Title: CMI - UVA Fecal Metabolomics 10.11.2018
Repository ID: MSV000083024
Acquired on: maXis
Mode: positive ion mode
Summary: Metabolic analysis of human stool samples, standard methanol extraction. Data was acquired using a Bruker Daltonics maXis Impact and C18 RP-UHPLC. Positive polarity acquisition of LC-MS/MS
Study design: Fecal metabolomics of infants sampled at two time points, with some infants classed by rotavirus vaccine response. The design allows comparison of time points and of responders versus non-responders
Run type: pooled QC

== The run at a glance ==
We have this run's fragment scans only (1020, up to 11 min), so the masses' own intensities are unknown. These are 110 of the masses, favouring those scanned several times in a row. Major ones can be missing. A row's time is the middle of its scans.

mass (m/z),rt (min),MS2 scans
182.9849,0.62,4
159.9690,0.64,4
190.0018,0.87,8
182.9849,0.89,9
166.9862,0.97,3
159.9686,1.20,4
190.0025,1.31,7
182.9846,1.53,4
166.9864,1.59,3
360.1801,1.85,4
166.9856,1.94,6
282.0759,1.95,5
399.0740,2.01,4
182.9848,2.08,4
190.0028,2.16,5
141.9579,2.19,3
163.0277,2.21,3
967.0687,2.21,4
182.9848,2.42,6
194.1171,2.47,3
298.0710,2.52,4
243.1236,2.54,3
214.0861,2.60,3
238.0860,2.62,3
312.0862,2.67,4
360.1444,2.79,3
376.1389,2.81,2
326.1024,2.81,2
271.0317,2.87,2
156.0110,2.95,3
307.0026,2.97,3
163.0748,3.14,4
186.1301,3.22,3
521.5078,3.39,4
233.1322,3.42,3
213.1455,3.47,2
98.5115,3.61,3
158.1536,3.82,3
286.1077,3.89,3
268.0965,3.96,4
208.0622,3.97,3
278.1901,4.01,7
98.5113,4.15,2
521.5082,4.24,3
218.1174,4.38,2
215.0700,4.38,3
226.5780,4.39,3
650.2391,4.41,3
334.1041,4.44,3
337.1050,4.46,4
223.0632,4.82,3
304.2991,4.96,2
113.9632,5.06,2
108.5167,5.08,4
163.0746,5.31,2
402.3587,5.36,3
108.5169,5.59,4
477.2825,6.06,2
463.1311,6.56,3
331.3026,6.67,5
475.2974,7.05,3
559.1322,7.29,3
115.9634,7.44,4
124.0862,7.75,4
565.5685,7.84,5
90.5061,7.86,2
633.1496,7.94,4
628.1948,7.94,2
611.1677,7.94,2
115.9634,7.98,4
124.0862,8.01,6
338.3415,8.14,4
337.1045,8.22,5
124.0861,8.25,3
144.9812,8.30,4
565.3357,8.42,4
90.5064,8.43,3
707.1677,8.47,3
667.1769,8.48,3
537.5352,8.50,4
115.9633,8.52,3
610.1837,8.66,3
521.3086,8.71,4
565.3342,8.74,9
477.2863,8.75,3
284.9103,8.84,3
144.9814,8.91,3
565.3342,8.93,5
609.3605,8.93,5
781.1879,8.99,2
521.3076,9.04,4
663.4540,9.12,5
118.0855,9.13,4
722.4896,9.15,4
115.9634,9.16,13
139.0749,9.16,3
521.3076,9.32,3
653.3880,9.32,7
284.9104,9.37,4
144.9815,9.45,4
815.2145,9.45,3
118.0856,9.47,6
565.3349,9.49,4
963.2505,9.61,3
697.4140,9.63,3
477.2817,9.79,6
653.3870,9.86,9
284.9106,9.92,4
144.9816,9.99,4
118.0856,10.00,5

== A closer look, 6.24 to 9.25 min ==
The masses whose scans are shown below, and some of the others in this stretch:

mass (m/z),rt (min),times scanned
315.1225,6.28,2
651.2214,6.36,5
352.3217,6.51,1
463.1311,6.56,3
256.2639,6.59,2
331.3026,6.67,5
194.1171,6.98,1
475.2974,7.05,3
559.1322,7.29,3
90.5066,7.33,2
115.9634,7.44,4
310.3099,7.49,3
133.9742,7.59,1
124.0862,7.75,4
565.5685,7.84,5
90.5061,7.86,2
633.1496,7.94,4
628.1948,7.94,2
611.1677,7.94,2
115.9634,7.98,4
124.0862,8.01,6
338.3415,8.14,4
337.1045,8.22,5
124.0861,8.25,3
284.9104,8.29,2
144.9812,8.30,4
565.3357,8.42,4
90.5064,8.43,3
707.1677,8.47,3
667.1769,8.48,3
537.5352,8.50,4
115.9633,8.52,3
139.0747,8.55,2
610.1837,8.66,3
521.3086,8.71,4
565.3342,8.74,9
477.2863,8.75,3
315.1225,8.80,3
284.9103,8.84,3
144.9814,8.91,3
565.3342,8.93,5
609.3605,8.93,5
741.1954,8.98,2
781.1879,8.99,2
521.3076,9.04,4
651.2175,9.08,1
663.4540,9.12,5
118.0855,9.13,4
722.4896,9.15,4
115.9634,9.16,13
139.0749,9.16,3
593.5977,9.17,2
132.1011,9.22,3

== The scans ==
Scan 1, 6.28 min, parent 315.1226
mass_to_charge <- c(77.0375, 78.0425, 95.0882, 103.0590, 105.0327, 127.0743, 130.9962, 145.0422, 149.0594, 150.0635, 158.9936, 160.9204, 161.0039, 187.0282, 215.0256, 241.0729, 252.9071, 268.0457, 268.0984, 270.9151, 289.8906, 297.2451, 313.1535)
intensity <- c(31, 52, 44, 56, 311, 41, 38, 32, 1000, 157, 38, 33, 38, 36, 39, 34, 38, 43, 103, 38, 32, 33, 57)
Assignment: Tentatively Diethylene glycol dibenzoate, O=C(OCCOCCOC(=O)c1ccccc1)c1ccccc1 or a related isomer (C18H18O5, [M+H]+). A better scan would help confirm this.
Assigned peaks:
149.0594 = C9H9O2+
105.0327 = C7H5O+
Structure candidates for C18H18O5 [M+H]+, most likely first:
Diethylene glycol dibenzoate, O=C(OCCOCCOC(=O)c1ccccc1)c1ccccc1 (0.31)
none of these (0.69)

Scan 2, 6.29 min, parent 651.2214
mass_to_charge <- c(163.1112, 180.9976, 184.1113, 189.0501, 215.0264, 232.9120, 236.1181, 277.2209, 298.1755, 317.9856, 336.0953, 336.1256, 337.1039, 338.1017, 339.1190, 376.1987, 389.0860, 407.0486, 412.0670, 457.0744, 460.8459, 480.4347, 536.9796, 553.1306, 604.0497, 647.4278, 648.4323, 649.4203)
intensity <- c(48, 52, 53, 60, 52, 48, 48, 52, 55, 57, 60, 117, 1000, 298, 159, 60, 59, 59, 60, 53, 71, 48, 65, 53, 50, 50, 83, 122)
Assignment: Ion formula C36H36NaO10+; adduct and structure open. A better scan would help confirm this.
Assigned peaks:
338.1017 = C16H18O8+•
180.9976 = C4H5O8+
163.1112 = C11H15O+

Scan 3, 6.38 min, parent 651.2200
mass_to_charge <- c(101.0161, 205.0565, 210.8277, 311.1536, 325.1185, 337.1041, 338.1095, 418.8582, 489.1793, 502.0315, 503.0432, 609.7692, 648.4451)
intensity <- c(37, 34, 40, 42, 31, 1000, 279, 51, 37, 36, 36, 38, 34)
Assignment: Ion formula C36H36NaO10+; adduct and structure open. A better scan would help confirm this.

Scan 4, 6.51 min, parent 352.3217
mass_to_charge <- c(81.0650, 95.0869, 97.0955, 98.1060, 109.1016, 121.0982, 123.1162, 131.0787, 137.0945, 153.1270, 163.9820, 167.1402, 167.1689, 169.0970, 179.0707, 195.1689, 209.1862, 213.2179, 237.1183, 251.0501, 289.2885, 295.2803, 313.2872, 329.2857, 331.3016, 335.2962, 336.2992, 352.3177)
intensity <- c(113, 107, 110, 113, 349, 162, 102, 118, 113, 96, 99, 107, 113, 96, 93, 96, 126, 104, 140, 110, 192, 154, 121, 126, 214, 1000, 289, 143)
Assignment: Tentative composition C22H42NO2+.

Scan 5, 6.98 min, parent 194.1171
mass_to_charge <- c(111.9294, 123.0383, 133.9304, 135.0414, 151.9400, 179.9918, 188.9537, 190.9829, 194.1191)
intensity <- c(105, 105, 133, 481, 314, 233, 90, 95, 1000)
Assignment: Tentative composition C11H16NO2+. A better scan would help confirm this. Some main peaks are unassigned, so the spectrum may be mixed.

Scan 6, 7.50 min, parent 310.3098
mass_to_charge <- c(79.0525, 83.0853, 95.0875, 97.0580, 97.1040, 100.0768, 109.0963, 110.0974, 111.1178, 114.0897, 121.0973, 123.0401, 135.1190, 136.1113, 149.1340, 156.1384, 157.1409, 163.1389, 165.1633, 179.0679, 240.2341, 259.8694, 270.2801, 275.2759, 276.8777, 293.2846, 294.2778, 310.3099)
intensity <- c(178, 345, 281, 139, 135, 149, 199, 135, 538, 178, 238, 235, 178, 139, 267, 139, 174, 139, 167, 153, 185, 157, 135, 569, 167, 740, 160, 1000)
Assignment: Likely the lipid FA 20:1 amide (C20H39NO, [M+H]+).

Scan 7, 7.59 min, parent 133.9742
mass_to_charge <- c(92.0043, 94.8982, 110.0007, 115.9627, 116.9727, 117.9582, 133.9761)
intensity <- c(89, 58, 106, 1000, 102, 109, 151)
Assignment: Likely formula C3H3NOS2 ([M+H]+, ion C3H4NOS2+).
Assigned peaks:
115.9627 = C3H2NS2+ loss of H2O
Structure candidates for C3H3NOS2 [M+H]+, most likely first:
2-hydroxysulfanyl-1,3-thiazole, OSc1nccs1 (0.22)
N-(1,3-dithiol-2-ylidene)hydroxylamine, ON=c1sccs1 (0.18)
N-(dithiol-3-ylidene)hydroxylamine, ON=c1ccss1 (0.03)
none of these (0.57)

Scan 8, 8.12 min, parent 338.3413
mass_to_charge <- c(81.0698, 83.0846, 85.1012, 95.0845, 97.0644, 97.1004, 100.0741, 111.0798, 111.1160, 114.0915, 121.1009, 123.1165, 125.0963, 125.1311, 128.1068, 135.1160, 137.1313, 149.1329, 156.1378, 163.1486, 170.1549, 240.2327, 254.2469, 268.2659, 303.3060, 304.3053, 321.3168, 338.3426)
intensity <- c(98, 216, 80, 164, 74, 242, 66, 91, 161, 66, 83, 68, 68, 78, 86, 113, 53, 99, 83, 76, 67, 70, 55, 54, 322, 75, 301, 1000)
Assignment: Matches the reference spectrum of FA 22:1 amide: C22H43NO, ion [M+H]+. Belongs to fatty acid amide.
Assigned peaks:
338.3426 = C22H44NO+ (precursor)
321.3168 = C22H41O+ loss of NH3
303.3060 = C22H39+ loss of H2O + NH3
268.2659 = C17H34NO+ loss of C5H10
254.2469 = C16H32NO+ loss of C6H12
240.2327 = C15H30NO+ loss of C7H14
170.1549 = C10H20NO+
163.1486 = C12H19+
156.1378 = C9H18NO+
149.1329 = C11H17+
135.1160 = C10H15+
128.1068 = C7H14NO+
125.0963 = C8H13O+
123.1165 = C9H15+
121.1009 = C9H13+
114.0915 = C6H12NO+
111.1160 = C8H15+
111.0798 = C7H11O+
97.1004 = C7H13+
97.0644 = C6H9O+
95.0845 = C7H11+
85.1012 = C6H13+
83.0846 = C6H11+
81.0698 = C6H9+

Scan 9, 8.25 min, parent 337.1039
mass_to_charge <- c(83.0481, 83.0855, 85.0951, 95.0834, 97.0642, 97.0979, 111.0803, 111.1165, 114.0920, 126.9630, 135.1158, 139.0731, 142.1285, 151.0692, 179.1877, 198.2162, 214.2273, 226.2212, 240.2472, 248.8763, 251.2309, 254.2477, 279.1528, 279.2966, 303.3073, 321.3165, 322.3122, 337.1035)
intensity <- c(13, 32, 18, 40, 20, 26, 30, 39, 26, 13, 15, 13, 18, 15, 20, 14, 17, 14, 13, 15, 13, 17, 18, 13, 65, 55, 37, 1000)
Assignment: Tentative composition C18H18NaO5+. A better scan would help confirm this.

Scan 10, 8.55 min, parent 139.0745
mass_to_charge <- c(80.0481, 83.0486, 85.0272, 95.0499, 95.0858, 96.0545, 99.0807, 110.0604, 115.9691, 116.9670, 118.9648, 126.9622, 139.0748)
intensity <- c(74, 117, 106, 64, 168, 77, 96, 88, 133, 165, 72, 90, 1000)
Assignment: Tentative composition C8H11O2+. A better scan would help confirm this.

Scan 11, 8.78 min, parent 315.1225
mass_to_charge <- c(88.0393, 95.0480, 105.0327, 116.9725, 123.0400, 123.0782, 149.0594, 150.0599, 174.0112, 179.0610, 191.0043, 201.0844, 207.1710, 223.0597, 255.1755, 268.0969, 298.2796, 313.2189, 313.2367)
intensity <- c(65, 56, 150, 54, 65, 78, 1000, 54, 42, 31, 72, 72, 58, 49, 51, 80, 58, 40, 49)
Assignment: [M+H]+ of C18H18O5, probably Diethylene glycol dibenzoate, O=C(OCCOCCOC(=O)c1ccccc1)c1ccccc1. A better scan would help confirm this.
Assigned peaks:
223.0597 = C11H11O5+ loss of C7H8
149.0594 = C9H9O2+ (*CCOC(=O)c1ccccc1)
105.0327 = C7H5O+ benzoyl
Structure candidates for C18H18O5 [M+H]+, most likely first:
Diethylene glycol dibenzoate, O=C(OCCOCCOC(=O)c1ccccc1)c1ccccc1 (0.87)
none of these (0.13)

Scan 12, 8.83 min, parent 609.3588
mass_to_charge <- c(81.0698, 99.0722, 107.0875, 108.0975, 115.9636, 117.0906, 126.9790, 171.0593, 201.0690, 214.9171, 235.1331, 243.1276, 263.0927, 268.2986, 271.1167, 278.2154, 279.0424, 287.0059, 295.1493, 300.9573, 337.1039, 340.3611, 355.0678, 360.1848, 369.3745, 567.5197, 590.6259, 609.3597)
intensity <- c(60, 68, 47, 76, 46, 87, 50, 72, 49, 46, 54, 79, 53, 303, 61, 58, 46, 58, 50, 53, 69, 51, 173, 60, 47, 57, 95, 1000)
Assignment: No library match. No confident formula. Fragments with one fitting formula: 81.0698 C6H9+.

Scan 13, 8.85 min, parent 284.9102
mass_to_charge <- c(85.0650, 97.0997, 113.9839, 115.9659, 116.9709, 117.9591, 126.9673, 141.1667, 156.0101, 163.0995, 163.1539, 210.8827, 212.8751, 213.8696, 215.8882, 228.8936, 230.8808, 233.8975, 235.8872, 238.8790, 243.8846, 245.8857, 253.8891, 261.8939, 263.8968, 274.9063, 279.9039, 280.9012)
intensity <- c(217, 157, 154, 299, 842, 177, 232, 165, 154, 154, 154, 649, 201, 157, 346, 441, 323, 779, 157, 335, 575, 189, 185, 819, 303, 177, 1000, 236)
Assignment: Likely inorganic or metal-containing ion. A better scan would help confirm this.

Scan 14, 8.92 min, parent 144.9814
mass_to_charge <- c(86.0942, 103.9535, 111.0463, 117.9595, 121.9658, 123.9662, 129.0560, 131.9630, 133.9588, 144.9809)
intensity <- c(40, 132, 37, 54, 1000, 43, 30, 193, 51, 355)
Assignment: Likely inorganic or metal-containing ion.

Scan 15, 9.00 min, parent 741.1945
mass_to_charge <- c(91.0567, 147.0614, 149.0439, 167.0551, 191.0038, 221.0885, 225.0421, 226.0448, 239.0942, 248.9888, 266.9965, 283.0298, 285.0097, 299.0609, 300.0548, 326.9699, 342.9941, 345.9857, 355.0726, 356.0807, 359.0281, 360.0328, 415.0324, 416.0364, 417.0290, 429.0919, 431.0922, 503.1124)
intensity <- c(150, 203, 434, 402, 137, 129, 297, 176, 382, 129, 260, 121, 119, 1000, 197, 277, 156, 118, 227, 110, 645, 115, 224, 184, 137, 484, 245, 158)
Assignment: Likely siloxane background ion.

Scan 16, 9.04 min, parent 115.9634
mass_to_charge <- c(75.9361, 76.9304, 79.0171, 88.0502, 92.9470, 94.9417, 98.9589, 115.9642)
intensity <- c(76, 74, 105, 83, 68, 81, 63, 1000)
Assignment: Likely inorganic or metal-containing ion.

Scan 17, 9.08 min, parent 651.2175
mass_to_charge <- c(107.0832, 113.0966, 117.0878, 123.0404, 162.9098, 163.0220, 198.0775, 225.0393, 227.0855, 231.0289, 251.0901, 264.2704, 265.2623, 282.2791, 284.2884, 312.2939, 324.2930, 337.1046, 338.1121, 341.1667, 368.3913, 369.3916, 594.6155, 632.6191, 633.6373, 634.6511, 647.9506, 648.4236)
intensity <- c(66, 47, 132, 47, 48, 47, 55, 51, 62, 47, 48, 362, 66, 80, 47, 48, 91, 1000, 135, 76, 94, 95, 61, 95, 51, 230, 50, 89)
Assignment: Tentative composition C36H36NaO10+. A better scan would help confirm this.
Assigned peaks:
337.1046 = C18H18NaO5+
231.0289 = C12H7O5+
227.0855 = C18H11+
225.0393 = C10H9O6+
163.0220 = C3H8NaO6+
113.0966 = C7H13O+

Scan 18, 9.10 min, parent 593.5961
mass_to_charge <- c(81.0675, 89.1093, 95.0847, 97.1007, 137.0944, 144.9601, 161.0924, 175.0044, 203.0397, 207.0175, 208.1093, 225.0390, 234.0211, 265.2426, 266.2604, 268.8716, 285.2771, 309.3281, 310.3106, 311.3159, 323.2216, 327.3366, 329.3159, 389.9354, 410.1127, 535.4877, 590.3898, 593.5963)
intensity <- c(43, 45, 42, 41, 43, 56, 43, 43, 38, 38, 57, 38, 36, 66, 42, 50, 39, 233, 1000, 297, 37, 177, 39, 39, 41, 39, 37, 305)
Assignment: Tentative composition C38H77N2O2+.
Assigned peaks:
593.5963 = C38H77N2O2+ (precursor)
327.3366 = C20H43N2O+
310.3106 = C20H40NO+
309.3281 = C20H41N2+
97.1007 = C7H13+
95.0847 = C7H11+
Structure candidates for C38H76N2O2 [M+H]+, most likely first:
CCCCCCCCCCCCCCCCCC(=O)NCCNC(=O)CCCCCCCCCCCCCCCCC (0.45)
none of these (0.55)

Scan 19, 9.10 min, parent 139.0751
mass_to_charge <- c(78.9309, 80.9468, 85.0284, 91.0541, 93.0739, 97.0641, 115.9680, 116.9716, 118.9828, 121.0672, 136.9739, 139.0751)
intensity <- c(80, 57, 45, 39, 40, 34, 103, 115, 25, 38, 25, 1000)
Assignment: Ion formula C8H11O2+; adduct and structure open. A better scan would help confirm this.

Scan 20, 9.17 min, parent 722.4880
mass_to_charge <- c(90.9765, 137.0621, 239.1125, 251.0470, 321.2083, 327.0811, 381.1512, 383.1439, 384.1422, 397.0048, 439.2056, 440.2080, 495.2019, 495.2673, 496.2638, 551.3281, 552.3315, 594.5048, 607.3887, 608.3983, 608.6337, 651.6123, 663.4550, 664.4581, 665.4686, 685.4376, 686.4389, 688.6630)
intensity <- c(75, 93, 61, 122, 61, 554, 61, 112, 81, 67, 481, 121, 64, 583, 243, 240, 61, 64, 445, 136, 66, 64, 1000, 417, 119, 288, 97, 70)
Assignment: Tentative composition C44H69NO5P+.
Assigned peaks:
665.4686 = C42H66O4P+ loss of C2H3NO
663.4550 = C42H64O4P+ loss of C2H5NO
607.3887 = C38H56O4P+
594.5048 = C43H64N+
551.3281 = C34H48O4P+
496.2638 = C29H39NO4P+
495.2673 = C30H40O4P+
439.2056 = C26H32O4P+
251.0470 = C12H12O4P+

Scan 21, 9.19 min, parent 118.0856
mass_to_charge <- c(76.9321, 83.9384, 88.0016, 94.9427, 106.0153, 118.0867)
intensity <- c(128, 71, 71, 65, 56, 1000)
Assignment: Tentative composition C5H12NO2+. A better scan would help confirm this.

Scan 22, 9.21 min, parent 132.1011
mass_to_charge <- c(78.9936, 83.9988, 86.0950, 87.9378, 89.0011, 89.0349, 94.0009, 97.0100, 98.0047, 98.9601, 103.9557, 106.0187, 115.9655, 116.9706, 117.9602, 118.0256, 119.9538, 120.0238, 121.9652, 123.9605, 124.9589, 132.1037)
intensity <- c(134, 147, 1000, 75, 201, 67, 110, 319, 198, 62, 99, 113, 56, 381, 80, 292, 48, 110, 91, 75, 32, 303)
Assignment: Tentative composition C6H14NO2+. A better scan would help confirm this. Some main peaks are unassigned, so the spectrum may be mixed.

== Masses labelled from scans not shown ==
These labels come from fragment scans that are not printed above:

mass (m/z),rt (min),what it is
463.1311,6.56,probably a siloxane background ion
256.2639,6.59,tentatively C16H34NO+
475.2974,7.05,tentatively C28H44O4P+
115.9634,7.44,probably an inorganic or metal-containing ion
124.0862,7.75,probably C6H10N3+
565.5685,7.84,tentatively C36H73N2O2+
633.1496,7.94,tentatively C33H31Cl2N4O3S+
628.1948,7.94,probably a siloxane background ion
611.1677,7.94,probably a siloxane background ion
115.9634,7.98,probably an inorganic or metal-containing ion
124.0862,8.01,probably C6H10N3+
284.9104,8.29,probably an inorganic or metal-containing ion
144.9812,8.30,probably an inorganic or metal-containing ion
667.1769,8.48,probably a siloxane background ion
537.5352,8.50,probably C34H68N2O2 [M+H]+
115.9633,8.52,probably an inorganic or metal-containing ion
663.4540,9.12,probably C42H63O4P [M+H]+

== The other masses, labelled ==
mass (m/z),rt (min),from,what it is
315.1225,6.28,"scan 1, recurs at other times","tentatively Diethylene glycol dibenzoate or an isomer, C18H18O5 [M+H]+, usually a lab contaminant (perhaps background, or a peak's tail)"
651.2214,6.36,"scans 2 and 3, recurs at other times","probably C36H36NaO10+ (perhaps background, or a peak's tail)"
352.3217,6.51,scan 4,tentatively C22H42NO2+
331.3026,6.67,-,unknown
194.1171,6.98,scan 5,tentatively C11H16NO2+ (the spectrum may be mixed)
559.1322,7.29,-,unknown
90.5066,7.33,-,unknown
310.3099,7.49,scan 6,"likely FA 20:1 amide, C20H39NO [M+H]+"
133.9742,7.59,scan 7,probably C3H3NOS2 [M+H]+
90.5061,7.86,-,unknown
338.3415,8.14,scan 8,"putatively FA 22:1 amide, C22H43NO [M+H]+, usually a lab contaminant"
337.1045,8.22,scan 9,tentatively C18H18NaO5+
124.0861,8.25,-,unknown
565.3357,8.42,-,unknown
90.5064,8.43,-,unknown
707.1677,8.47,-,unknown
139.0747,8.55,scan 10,tentatively C8H11O2+
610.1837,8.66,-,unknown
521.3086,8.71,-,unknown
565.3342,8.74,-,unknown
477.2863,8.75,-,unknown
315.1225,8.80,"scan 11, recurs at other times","likely Diethylene glycol dibenzoate, C18H18O5 [M+H]+, usually a lab contaminant (perhaps background, or a peak's tail)"
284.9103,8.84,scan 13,probably an inorganic or metal-containing ion
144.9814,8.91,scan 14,probably an inorganic or metal-containing ion
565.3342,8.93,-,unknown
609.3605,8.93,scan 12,unknown
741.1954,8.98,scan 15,probably a siloxane background ion
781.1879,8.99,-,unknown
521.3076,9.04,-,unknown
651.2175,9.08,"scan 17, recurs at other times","tentatively C36H36NaO10+ (perhaps background, or a peak's tail)"
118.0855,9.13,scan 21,tentatively C5H12NO2+
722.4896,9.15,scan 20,tentatively C44H69NO5P+
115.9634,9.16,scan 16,probably an inorganic or metal-containing ion
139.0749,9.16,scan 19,probably C8H11O2+
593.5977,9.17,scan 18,tentatively C38H77N2O2+
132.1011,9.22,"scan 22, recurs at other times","tentatively C6H14NO2+ (the spectrum may be mixed) (perhaps background, or a peak's tail)"